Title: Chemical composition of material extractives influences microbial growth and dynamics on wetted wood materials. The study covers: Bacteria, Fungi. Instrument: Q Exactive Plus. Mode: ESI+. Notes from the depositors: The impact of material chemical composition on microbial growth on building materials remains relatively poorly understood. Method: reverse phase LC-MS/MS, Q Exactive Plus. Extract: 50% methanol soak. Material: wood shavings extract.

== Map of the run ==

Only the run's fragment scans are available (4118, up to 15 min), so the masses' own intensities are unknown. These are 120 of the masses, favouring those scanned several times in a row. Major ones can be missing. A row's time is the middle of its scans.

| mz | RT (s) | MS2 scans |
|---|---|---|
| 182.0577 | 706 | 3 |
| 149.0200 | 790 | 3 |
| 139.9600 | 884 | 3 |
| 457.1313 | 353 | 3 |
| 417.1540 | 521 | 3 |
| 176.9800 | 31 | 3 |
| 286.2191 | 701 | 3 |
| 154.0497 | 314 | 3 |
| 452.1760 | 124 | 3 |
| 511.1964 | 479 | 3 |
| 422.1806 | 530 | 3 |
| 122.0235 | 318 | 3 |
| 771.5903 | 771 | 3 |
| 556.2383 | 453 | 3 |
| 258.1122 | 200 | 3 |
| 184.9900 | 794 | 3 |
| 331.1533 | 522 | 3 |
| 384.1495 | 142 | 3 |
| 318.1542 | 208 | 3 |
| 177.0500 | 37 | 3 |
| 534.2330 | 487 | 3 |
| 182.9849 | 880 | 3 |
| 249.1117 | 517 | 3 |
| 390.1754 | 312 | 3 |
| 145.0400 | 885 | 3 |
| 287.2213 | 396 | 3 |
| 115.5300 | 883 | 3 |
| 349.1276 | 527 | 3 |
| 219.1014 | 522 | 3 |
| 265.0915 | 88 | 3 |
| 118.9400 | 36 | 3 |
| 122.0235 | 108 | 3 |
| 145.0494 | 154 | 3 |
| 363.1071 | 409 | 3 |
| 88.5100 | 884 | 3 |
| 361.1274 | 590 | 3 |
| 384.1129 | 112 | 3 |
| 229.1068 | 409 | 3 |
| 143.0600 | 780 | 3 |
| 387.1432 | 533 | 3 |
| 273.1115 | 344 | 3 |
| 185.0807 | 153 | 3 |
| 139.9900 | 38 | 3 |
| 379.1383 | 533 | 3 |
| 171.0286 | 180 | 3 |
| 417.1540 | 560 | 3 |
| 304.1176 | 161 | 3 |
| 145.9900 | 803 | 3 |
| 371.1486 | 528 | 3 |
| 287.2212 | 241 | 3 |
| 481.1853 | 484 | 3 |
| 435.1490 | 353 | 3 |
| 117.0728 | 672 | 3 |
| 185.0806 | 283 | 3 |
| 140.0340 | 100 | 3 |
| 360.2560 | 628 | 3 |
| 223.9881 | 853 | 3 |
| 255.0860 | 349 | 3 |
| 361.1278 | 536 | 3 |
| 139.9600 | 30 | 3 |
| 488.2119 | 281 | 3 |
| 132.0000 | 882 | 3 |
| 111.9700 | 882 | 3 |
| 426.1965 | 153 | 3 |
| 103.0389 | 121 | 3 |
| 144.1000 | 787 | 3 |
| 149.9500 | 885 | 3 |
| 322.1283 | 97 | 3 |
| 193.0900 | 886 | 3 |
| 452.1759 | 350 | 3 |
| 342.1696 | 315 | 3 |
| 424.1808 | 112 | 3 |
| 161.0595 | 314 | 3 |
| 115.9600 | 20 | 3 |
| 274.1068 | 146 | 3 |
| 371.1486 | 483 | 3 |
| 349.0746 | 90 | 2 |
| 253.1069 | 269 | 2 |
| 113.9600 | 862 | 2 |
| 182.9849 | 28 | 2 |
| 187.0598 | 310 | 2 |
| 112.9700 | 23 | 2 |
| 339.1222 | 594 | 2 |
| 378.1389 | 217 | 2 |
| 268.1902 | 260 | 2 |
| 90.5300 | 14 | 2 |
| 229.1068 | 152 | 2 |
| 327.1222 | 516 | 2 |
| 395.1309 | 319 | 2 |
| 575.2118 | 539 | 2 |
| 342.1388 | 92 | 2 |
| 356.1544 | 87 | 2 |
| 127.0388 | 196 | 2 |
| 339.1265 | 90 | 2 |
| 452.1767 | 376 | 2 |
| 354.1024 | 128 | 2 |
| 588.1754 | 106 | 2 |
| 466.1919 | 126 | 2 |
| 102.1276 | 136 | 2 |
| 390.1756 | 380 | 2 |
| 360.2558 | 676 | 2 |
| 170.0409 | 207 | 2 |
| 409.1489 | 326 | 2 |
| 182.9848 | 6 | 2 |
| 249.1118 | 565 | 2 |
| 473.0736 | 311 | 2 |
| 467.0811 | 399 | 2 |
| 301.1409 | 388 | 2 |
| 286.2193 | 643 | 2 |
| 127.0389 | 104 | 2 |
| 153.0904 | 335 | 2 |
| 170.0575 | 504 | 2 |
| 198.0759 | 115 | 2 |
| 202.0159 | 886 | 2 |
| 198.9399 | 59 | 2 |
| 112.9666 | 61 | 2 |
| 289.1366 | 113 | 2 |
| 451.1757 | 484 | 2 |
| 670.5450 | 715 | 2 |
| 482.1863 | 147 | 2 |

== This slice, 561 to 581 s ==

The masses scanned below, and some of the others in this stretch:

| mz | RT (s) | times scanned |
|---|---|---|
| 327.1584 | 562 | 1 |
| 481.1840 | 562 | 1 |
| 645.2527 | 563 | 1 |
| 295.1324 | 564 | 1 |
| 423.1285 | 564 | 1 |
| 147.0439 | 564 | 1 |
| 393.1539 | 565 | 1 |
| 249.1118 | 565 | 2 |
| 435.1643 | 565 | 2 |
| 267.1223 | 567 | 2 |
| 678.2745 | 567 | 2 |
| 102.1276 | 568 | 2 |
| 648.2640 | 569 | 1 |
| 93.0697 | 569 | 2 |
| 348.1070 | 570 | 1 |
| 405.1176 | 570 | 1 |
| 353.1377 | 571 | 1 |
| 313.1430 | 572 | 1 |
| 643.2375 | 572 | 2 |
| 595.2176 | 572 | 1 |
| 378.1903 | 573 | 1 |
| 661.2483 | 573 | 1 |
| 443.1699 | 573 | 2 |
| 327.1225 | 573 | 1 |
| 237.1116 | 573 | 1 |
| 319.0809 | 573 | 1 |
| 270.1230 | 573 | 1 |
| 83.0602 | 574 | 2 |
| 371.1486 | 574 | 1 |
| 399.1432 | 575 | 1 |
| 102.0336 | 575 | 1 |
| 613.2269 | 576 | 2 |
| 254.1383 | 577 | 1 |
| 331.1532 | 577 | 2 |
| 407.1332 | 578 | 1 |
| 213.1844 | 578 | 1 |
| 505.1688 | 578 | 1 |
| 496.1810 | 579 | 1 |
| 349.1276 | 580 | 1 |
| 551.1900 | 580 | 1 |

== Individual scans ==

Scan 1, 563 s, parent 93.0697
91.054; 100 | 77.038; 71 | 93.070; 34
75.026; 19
Ion formula probably C7H9+.

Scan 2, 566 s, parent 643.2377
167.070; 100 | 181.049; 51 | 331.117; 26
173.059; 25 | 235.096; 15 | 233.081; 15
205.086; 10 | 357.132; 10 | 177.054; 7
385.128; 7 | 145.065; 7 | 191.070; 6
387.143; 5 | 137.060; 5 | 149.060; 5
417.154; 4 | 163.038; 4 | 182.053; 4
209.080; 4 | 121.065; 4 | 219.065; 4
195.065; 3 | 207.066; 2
Composition C33H39O13+; not identified further. Likely class: Furanoid lignans.
Assigned peaks:
137.060 C8H9O2+
145.065 C10H9O+
149.060 C9H9O2+
167.070 C9H11O3+
173.059 C11H9O2+
177.054 C10H9O3+
181.049 C9H9O4+
191.070 C11H11O3+
205.086 C12H13O3+
233.081 C13H13O4+
235.096 C13H15O4+
331.117 C18H19O6+
357.132 C20H21O6+
385.128 C21H21O7+
387.143 C21H23O7+

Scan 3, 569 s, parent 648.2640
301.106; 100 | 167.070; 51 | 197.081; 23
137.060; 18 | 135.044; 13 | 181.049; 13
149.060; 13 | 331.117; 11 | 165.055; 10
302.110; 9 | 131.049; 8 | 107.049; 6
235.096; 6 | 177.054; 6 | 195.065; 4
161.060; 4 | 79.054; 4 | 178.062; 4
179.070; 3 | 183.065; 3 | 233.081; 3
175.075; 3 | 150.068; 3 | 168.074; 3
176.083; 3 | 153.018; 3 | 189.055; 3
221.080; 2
Ion C32H42NO13+, likely [M+NH4]+ of C32H38O13; structure open.
Assigned peaks:
107.049 C7H7O+
131.049 C9H7O+
135.044 C8H7O2+
137.060 C8H9O2+
149.060 C9H9O2+
165.055 C9H9O3+
167.070 C9H11O3+
177.054 C10H9O3+
181.049 C9H9O4+
195.065 C10H11O4+
197.081 C10H13O4+
235.096 C13H15O4+
301.106 C17H17O5+
331.117 C18H19O6+

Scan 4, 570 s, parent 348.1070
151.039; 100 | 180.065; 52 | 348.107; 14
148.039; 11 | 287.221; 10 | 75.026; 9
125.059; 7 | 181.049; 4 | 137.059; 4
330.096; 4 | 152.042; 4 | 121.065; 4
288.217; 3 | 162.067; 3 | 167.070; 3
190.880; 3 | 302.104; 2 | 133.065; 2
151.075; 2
Ion C17H18NO7+, likely [M+H]+ of C17H17NO7; structure open.
Assigned peaks:
125.059 C7H9O2+
137.059 C8H9O2+
148.039 C8H6NO2+
151.039 C8H7O3+
180.065 C9H10NO3+
181.049 C9H9O4+
348.107 C17H18NO7+ (precursor)

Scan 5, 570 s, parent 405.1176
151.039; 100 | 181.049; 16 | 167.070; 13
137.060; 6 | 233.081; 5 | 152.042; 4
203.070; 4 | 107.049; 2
Ion C20H21O9+, likely [M+H]+ of C20H20O9; structure open.
Assigned peaks:
137.060 C8H9O2+
151.039 C8H7O3+
167.070 C9H11O3+
181.049 C9H9O4+
233.081 C13H13O4+

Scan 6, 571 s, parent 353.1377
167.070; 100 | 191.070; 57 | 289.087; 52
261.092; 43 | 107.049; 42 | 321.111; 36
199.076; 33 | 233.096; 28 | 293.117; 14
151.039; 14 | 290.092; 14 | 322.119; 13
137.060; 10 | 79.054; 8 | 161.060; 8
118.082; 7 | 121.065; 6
Composition C21H21O5+; not identified further.
Assigned peaks:
79.054 C6H7+
107.049 C7H7O+
121.065 C8H9O+
137.060 C8H9O2+
151.039 C8H7O3+
161.060 C10H9O2+
167.070 C9H11O3+
191.070 C11H11O3+
233.096 C17H13O+
261.092 C18H13O2+ (loss of C3H8O3)
293.117 C19H17O3+ (loss of C2H4O2)
321.111 C20H17O4+ (loss of CH4O)
322.119 C20H18O4+•

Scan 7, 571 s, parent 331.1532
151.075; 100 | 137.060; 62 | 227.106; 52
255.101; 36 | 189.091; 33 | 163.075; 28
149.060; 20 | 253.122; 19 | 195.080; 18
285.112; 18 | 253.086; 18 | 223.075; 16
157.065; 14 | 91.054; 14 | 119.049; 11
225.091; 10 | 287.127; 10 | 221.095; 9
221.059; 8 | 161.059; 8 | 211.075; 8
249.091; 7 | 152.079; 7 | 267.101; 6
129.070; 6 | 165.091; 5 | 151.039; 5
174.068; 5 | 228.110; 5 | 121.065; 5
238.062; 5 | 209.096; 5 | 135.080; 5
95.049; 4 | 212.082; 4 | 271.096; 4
Ion C19H23O5+, likely [M+H]+ of C19H22O5; structure open.
Assigned peaks:
91.054 C7H7+
95.049 C6H7O+
119.049 C8H7O+
121.065 C8H9O+
129.070 C10H9+
135.080 C9H11O+
137.060 C8H9O2+
149.060 C9H9O2+
151.039 C8H7O3+
151.075 C9H11O2+
157.065 C11H9O+
161.059 C10H9O2+
163.075 C10H11O2+
165.091 C10H13O2+
189.091 C12H13O2+
195.080 C14H11O+
209.096 C15H13O+
211.075 C14H11O2+
221.095 C16H13O+
225.091 C15H13O2+
227.106 C15H15O2+
249.091 C17H13O2+
253.086 C16H13O3+
253.122 C17H17O2+ (loss of C2H6O3)
255.101 C16H15O3+ (loss of C3H8O2)
267.101 C17H15O3+
271.096 C16H15O4+ (loss of C3H8O)
285.112 C17H17O4+ (loss of C2H6O)
287.127 C17H19O4+ (loss of C2H4O)

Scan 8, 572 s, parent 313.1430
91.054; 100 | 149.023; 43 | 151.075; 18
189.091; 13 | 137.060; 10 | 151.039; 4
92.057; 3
Composition C19H21O4+; not identified further. Likely class: Benzene and substituted derivatives.
Assigned peaks:
91.054 C7H7+
137.060 C8H9O2+
149.023 C8H5O3+
151.039 C8H7O3+
151.075 C9H11O2+
189.091 C12H13O2+

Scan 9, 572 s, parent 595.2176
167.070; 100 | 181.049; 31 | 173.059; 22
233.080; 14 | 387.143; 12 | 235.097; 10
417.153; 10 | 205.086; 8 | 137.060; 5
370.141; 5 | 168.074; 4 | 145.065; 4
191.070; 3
Composition C32H35O11+; not identified further. Likely class: Furanoid lignans.
Assigned peaks:
137.060 C8H9O2+
145.065 C10H9O+
167.070 C9H11O3+
173.059 C11H9O2+
181.049 C9H9O4+
205.086 C12H13O3+
233.080 C13H13O4+
235.097 C13H15O4+
387.143 C21H23O7+
417.153 C22H25O8+

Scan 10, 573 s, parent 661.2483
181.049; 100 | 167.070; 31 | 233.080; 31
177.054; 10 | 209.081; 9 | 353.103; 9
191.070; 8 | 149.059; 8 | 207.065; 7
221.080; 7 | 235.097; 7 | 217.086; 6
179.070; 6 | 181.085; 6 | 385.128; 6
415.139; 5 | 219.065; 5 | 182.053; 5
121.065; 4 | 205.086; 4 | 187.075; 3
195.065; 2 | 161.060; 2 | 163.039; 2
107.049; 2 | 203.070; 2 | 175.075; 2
Composition C33H41O14+; not identified further. Likely class: Furanoid lignans.
Assigned peaks:
121.065 C8H9O+
149.059 C9H9O2+
167.070 C9H11O3+
177.054 C10H9O3+
179.070 C10H11O3+
181.049 C9H9O4+
181.085 C10H13O3+
191.070 C11H11O3+
205.086 C12H13O3+
207.065 C11H11O4+
209.081 C11H13O4+
217.086 C13H13O3+
219.065 C12H11O4+
221.080 C12H13O4+
233.080 C13H13O4+
235.097 C13H15O4+
385.128 C21H21O7+
415.139 C22H23O8+

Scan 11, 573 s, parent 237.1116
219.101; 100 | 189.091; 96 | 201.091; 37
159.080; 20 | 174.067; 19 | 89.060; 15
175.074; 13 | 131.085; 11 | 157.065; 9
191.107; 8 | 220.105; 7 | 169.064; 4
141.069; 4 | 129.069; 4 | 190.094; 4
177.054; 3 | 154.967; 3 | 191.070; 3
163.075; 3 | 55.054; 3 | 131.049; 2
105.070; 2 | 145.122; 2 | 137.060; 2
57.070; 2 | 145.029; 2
Ion C13H17O4+, likely [M+H]+ of C13H16O4; structure open.
Assigned peaks:
89.060 C4H9O2+
131.085 C10H11+
157.065 C11H9O+
159.080 C11H11O+ (loss of C2H6O3)
169.064 C12H9O+
174.067 C11H10O2+•
175.074 C11H11O2+ (loss of C2H6O2)
189.091 C12H13O2+ (loss of CH4O2)
191.107 C12H15O2+ (loss of CH2O2)
201.091 C13H13O2+ (loss of 2 H2O)
219.101 C13H15O3+ (loss of H2O)
Structure candidates for C13H16O4 [M+H]+, most likely first:
COc1cc(C2OCC3COCC32)ccc1O: 0.16
COc1cc(C23COCC2COC3)ccc1O: 0.11
not listed: 0.73

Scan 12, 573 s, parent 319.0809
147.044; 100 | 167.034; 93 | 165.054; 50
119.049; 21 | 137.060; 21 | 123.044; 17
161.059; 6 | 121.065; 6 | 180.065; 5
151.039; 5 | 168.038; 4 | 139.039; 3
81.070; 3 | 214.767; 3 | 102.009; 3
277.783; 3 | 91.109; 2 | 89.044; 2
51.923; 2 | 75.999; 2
Ion C16H15O7+, likely [M+H]+ of C16H14O7; structure open. Likely class: Flavonoids.
Assigned peaks:
119.049 C8H7O+
121.065 C8H9O+
123.044 C7H7O2+
137.060 C8H9O2+
147.044 C9H7O2+
151.039 C8H7O3+
161.059 C10H9O2+
165.054 C9H9O3+
167.034 C8H7O4+
Structure candidates for C16H14O7 [M+H]+, most likely first:
O=Cc1c(O)cc(O)c2c1OC(c1ccc(O)c(O)c1)C(O)C2: 0.20
O=Cc1c(O)cc2c(c1O)CC(O)C(c1ccc(O)c(O)c1)O2: 0.18
Oc1ccc(C2Oc3cc4c(c(O)c3CC2O)OCO4)cc1O (in silico): 0.06
not listed: 0.56

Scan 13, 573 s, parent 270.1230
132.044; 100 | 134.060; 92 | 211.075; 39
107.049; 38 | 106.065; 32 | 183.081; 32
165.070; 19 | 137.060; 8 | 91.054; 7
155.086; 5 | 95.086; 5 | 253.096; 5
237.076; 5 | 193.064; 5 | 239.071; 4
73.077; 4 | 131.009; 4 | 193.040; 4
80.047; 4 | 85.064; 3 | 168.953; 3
Ion formula probably C15H16N3O2+.
Assigned peaks:
73.077 C3H9N2+
91.054 C7H7+
95.086 C7H11+
106.065 C7H8N+
107.049 C7H7O+
132.044 C8H6NO+
134.060 C8H8NO+
137.060 C8H9O2+
155.086 C12H11+
165.070 C13H9+
183.081 C13H11O+ (loss of C2H5N3O)
193.064 C14H9O+ (loss of CH7N3O)
211.075 C14H11O2+ (loss of CH5N3)
253.096 C15H13N2O2+ (loss of NH3)
Structure candidates for C15H12N2O2 [M+NH4]+, most likely first:
N-[4-[(4-isocyanatophenyl)methyl]phenyl]formamide, O=C=Nc1ccc(Cc2ccc(NC=O)cc2)cc1: 0.14
not listed: 0.86

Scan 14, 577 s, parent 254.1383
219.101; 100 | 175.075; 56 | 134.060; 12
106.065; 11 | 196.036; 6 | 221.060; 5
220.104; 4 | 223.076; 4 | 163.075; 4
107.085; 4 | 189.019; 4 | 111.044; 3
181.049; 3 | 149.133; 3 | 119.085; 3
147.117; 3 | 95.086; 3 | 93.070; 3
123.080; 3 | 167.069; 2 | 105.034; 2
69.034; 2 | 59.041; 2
Ion C13H20NO4+, likely [M+NH4]+ of C13H16O4; structure open.
Assigned peaks:
175.075 C11H11O2+
219.101 C13H15O3+ (loss of H2O + NH3)

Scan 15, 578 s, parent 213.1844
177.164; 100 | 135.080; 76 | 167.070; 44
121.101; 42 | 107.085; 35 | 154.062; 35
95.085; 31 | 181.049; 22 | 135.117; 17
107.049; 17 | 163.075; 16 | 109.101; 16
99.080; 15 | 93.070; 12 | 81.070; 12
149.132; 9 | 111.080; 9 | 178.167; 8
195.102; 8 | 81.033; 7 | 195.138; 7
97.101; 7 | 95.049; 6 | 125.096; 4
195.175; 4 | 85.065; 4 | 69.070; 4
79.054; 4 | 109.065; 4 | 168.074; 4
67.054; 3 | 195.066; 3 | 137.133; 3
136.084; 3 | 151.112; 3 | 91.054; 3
Ion C13H25O2+, likely [M+H]+ of C13H24O2; structure open.

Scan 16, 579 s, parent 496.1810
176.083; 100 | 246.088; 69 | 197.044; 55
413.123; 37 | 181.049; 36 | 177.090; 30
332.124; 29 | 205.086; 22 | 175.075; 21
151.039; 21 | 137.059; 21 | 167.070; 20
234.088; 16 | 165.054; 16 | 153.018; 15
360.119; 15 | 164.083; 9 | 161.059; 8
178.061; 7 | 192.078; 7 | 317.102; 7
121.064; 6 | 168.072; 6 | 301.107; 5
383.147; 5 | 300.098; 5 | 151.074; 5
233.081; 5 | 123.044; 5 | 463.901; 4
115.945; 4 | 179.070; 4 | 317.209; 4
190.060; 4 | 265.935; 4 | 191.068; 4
Ion C23H30NO11+, likely [M+NH4]+ of C23H26O11; structure open.
Assigned peaks:
121.064 C8H9O+
123.044 C7H7O2+
137.059 C8H9O2+
151.039 C8H7O3+
151.074 C9H11O2+
153.018 C7H5O4+
161.059 C10H9O2+
165.054 C9H9O3+
167.070 C9H11O3+
175.075 C11H11O2+
176.083 C11H12O2+•
177.090 C11H13O2+
179.070 C10H11O3+
181.049 C9H9O4+
197.044 C9H9O5+
205.086 C12H13O3+
233.081 C13H13O4+
234.088 C13H14O4+•
246.088 C14H14O4+•
301.107 C17H17O5+
317.102 C17H17O6+
332.124 C18H20O6+•
360.119 C19H20O7+•
413.123 C22H21O8+

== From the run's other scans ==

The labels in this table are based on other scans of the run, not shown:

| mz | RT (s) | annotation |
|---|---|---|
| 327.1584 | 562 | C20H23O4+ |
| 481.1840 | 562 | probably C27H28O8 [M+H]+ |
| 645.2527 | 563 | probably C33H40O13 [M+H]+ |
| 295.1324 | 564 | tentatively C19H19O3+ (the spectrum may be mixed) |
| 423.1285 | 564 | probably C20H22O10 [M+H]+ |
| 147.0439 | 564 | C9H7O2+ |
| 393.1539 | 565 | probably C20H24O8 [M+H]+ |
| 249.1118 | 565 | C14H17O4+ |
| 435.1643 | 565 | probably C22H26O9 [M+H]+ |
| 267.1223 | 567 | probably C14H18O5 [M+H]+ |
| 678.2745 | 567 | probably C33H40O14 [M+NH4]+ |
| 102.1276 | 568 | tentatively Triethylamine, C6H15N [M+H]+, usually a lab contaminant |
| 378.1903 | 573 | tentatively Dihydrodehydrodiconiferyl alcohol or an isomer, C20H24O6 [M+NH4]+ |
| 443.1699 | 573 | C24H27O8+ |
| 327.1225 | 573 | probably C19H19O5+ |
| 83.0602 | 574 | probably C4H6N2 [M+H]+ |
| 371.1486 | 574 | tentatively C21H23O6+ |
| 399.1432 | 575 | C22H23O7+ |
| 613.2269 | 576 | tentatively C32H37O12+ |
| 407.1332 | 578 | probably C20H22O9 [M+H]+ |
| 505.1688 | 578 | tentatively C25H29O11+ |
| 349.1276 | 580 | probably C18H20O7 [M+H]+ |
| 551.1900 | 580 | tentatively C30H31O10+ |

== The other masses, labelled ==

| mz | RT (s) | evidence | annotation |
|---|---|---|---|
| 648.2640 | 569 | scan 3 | probably C32H38O13 [M+NH4]+ |
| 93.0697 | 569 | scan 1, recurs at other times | tentatively C7H9+ (perhaps background, or a peak's tail) |
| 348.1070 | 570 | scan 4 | probably C17H17NO7 [M+H]+ |
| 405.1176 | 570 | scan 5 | probably C20H20O9 [M+H]+ |
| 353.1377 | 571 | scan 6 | C21H21O5+ |
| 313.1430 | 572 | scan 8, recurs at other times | C19H21O4+ (perhaps background, or a peak's tail) |
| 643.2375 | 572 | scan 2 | C33H39O13+ |
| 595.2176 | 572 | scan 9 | C32H35O11+ |
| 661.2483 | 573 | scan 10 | C33H41O14+ |
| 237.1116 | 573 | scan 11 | probably C13H16O4 [M+H]+ |
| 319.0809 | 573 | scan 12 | probably C16H14O7 [M+H]+ |
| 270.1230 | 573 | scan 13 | tentatively C15H16N3O2+ |
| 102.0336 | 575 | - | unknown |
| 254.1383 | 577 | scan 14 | probably C13H16O4 [M+NH4]+ |
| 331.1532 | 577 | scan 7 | probably C19H22O5 [M+H]+ |
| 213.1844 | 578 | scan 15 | probably C13H24O2 [M+H]+ |
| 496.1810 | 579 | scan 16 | probably C23H26O11 [M+NH4]+ |